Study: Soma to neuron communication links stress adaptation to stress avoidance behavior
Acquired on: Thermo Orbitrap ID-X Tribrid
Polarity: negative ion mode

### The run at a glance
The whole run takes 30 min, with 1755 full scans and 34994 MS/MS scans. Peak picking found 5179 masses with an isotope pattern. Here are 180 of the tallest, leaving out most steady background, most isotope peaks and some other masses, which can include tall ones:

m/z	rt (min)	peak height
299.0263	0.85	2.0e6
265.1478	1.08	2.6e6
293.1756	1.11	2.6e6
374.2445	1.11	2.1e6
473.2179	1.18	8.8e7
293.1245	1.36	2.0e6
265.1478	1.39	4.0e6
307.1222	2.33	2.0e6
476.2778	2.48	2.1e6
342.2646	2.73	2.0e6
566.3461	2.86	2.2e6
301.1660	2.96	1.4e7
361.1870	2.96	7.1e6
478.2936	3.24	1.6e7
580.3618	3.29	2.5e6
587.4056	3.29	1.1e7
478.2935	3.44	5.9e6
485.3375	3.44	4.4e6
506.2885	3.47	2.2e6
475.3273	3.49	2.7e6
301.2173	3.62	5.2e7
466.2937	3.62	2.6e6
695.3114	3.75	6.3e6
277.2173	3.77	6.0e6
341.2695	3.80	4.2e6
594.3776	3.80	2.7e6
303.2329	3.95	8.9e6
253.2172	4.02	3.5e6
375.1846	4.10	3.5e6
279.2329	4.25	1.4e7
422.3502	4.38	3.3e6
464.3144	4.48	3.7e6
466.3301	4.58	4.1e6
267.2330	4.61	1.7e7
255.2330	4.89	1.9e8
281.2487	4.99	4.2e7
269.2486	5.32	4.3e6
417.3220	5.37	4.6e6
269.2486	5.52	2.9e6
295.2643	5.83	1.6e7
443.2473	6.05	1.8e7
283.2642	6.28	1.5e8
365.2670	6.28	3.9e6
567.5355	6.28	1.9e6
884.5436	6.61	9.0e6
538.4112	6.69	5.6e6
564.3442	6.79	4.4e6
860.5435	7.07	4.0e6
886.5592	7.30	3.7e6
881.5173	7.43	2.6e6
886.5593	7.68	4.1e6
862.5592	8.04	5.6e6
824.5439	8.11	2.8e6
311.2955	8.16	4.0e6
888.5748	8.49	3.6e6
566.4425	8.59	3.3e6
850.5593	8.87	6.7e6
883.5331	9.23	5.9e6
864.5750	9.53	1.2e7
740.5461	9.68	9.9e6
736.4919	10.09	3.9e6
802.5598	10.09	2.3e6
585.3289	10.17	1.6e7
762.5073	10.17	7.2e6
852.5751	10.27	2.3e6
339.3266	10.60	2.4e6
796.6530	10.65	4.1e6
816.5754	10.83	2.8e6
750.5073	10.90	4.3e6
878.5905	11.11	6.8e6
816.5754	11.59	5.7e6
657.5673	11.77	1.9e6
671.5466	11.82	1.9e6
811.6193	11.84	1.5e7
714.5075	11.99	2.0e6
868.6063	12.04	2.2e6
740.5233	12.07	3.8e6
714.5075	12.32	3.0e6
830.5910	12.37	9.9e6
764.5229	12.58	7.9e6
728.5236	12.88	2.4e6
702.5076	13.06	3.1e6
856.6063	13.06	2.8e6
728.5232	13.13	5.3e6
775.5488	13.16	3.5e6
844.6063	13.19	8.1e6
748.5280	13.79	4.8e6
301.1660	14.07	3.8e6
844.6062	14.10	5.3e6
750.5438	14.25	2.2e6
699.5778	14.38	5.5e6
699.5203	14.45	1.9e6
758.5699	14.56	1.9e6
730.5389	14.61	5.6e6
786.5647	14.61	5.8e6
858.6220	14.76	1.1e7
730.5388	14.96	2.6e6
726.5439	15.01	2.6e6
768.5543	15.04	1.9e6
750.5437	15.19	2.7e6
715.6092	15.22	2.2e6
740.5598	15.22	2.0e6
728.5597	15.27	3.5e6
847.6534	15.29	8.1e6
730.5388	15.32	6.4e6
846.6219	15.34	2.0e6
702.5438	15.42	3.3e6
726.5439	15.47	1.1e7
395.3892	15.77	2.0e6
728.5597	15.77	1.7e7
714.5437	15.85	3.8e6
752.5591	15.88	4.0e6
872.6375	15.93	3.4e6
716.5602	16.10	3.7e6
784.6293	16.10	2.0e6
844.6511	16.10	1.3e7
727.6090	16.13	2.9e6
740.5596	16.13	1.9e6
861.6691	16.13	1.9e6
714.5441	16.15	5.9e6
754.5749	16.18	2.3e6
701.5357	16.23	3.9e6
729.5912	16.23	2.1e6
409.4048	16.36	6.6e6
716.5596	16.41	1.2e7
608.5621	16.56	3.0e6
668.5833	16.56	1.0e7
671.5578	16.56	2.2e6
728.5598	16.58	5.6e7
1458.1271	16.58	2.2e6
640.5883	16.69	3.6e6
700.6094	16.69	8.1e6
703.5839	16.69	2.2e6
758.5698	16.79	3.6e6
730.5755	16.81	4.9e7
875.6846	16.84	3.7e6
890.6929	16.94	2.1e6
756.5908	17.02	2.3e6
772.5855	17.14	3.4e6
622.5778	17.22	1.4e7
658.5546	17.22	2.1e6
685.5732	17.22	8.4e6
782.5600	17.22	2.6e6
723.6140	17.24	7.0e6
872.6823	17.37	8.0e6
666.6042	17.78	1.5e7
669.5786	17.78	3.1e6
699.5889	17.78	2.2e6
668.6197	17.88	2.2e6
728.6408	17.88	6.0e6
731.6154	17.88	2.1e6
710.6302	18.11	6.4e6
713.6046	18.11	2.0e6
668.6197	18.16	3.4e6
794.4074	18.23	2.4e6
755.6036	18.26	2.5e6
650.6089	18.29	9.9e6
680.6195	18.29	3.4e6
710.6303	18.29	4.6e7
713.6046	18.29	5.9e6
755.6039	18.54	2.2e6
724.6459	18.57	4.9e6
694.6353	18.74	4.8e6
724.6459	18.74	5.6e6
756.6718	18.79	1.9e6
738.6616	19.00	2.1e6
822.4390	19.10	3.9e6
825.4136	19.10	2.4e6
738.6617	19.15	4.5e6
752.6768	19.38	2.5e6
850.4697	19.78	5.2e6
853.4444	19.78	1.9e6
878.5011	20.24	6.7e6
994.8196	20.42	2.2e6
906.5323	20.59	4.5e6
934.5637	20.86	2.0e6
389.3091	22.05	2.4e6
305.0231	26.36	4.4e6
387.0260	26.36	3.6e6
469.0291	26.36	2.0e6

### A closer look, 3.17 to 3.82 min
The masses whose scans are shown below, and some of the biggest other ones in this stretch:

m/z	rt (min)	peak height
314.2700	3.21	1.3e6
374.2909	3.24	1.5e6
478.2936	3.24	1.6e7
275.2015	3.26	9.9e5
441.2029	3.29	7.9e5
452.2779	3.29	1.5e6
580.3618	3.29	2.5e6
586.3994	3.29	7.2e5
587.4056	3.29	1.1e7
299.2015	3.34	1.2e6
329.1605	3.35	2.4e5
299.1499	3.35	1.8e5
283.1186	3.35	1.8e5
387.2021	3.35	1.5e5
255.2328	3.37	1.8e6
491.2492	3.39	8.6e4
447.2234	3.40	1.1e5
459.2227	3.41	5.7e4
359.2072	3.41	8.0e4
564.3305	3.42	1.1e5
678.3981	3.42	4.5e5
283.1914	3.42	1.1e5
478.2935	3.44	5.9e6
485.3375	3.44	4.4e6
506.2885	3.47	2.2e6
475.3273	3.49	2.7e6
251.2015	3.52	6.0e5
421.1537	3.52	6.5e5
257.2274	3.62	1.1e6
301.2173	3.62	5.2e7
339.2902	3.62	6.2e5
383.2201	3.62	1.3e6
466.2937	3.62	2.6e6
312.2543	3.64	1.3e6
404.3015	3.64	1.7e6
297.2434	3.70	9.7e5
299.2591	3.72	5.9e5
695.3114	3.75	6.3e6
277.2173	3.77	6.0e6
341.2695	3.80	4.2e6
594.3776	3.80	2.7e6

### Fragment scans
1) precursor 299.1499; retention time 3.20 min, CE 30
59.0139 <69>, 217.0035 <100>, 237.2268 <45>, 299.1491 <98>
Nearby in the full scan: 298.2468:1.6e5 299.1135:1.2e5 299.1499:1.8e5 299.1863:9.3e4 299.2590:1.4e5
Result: Tentative composition C15H23O6-. This scan alone may not settle the call. The spectrum may be mixed.

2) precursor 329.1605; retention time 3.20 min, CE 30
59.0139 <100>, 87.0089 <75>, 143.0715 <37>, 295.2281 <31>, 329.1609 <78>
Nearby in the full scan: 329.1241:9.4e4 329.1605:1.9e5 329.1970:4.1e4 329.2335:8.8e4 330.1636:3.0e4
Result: Tentative composition C16H25O7-. This scan alone may not settle the call. The spectrum may be mixed.
Peaks: 59.0139: C2H3O2-; 87.0089: C3H3O3-; 143.0715: C7H11O3-; 329.1609: precursor

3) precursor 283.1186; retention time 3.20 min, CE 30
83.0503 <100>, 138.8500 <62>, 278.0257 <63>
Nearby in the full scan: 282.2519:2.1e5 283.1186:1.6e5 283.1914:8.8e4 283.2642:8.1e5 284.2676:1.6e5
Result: Tentative composition C14H19O6-. The spectrum may be mixed.

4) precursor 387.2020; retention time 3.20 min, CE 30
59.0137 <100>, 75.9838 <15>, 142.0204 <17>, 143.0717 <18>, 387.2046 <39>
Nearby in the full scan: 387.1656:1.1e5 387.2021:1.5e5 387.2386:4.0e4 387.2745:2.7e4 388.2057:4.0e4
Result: Tentative composition C19H31O8-. The spectrum may be mixed.
Peaks: 59.0137: C2H3O2-; 143.0717: C7H11O3-; 387.2046: precursor

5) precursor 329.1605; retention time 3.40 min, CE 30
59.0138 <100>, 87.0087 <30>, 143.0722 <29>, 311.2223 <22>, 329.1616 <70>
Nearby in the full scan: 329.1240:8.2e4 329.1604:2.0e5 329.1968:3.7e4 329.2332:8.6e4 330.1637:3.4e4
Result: Tentative composition C16H25O7-. This scan alone may not settle the call. The spectrum may be mixed.
Peaks: 59.0138: C2H3O2-; 87.0087: C3H3O3-; 143.0722: C7H11O3-; 329.1616: precursor

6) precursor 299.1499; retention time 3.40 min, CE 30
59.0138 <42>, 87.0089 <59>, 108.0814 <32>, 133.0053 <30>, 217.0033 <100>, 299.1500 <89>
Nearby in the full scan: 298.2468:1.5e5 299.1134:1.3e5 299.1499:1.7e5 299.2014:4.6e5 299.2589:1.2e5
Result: Tentative composition C15H23O6-. This ion alone may not settle the call. The spectrum may be mixed.

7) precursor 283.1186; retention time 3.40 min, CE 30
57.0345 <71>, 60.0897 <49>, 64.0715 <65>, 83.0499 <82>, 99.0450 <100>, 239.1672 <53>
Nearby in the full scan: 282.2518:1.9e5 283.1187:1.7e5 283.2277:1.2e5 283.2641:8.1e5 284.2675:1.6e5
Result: Composition C14H19O6-; not identified further. This scan alone may not settle the call. The spectrum may be mixed.
Peaks: 57.0345: C3H5O-; 83.0499: C5H7O-; 99.0450: C5H7O2-

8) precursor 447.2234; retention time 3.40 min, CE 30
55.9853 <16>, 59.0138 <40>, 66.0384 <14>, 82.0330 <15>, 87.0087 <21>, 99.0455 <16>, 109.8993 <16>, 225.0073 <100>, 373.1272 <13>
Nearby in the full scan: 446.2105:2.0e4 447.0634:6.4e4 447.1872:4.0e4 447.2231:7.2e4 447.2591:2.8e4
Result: Tentative composition C21H35O10-. This scan alone may not settle the call. Much of the strong signal is not assigned to this ion. The spectrum may be mixed.

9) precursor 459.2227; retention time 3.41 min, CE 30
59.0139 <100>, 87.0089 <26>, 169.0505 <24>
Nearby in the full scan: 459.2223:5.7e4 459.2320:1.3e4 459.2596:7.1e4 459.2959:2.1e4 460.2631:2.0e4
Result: Tentative composition C22H35O10-. The spectrum may be mixed.
Peaks: 59.0139: C2H3O2-; 87.0089: C3H3O3-; 169.0505: C8H9O4-

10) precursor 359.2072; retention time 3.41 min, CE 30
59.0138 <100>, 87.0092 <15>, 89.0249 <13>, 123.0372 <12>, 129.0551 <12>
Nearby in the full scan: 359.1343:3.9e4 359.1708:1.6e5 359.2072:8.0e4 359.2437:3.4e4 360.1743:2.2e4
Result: Tentative composition C18H31O7-. The spectrum may be mixed.
Peaks: 59.0138: C2H3O2-; 87.0092: C3H3O3-; 89.0249: C3H5O3-; 129.0551: C6H9O3-

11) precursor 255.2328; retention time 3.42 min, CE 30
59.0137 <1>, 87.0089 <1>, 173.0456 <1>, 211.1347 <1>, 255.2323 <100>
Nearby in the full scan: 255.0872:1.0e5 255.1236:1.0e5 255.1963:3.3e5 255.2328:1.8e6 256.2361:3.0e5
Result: Tentative composition C16H31O2-. Possibly formed in the source.

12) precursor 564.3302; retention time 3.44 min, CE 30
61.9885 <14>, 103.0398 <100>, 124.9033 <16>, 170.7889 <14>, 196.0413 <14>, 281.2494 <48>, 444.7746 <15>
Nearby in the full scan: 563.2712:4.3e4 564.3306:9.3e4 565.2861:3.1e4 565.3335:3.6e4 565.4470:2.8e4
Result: Tentative composition C27H51NO9P-. This ion alone may not settle the call.
Peaks: 103.0398: C4H7O3-; 281.2494: C18H33O2-

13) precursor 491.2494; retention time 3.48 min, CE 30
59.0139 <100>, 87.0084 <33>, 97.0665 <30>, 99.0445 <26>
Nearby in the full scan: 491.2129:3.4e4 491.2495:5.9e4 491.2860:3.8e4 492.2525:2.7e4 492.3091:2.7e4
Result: Composition C23H39O11-; not identified further. This ion alone may not settle the call.
Peaks: 59.0139: C2H3O2-; 87.0084: C3H3O3-; 97.0665: C6H9O-; 99.0445: C5H7O2-

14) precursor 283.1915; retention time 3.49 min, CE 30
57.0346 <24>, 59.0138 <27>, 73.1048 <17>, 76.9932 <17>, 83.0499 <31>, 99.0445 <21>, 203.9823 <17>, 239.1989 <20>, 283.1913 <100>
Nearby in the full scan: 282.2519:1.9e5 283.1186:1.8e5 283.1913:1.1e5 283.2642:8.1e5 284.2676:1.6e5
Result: Composition C16H27O4-; not identified further.
Peaks: 57.0346: C3H5O-; 59.0138: C2H3O2-; 83.0499: C5H7O-; 99.0445: C5H7O2-; 283.1913: precursor

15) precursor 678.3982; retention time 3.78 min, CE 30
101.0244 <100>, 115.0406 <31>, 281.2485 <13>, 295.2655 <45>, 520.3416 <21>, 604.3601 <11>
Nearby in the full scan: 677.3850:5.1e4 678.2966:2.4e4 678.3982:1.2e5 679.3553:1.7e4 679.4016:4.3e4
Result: Tentative composition C33H61NO11P-. This scan alone may not settle the call.
Peaks: 101.0244: C4H5O3-; 115.0406: C5H7O3-; 281.2485: C18H33O2-; 520.3416: C26H51NO7P-

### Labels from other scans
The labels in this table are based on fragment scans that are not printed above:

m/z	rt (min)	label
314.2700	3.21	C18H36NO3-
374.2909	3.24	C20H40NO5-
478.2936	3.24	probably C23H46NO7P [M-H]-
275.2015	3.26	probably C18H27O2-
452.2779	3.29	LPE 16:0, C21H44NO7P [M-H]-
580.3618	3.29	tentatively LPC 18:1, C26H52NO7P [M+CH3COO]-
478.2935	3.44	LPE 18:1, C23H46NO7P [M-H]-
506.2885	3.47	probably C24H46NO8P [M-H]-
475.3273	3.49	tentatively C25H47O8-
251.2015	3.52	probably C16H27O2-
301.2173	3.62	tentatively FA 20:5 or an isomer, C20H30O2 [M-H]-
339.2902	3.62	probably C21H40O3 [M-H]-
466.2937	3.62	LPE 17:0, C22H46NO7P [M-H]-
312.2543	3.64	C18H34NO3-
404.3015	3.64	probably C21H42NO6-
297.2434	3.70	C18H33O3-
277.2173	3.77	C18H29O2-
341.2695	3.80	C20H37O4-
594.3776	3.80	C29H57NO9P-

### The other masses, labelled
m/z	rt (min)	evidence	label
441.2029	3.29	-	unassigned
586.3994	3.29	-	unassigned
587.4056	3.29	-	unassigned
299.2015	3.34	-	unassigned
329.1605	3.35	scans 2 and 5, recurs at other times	tentatively C16H25O7- (the spectrum may be mixed) (perhaps background, or a peak's tail)
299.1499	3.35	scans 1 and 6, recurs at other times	tentatively C15H23O6- (the spectrum may be mixed) (perhaps background, or a peak's tail)
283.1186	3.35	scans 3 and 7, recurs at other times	tentatively C14H19O6- (the spectrum may be mixed) (perhaps background, or a peak's tail)
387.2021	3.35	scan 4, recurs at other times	tentatively C19H31O8- (the spectrum may be mixed) (perhaps background, or a peak's tail)
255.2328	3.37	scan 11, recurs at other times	tentatively C16H31O2- (perhaps background, or a peak's tail)
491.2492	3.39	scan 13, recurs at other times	probably C23H39O11- (perhaps background, or a peak's tail)
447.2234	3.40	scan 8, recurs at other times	tentatively C21H35O10- (the spectrum may be mixed) (perhaps background, or a peak's tail)
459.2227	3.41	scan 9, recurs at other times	tentatively C22H35O10- (the spectrum may be mixed) (perhaps background, or a peak's tail)
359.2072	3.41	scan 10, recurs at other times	tentatively C18H31O7- (the spectrum may be mixed) (perhaps background, or a peak's tail)
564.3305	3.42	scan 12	tentatively C27H51NO9P-
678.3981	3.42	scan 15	tentatively C33H61NO11P-
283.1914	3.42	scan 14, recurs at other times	C16H27O4- (perhaps background, or a peak's tail)
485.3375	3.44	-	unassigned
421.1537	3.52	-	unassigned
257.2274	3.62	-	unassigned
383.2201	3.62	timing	probably [M-H+CH3COONa]- of the molecule that gives 301.2173 (tentatively FA 20:5 or an isomer)
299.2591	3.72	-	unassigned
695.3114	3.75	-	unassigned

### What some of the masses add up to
- At 3.62 min, 2 masses probably come from one molecule, tentatively FA 20:5 or an isomer (C20H30O2): 301.2173 [M-H]- and 383.2201 [M-H+CH3COONa]-.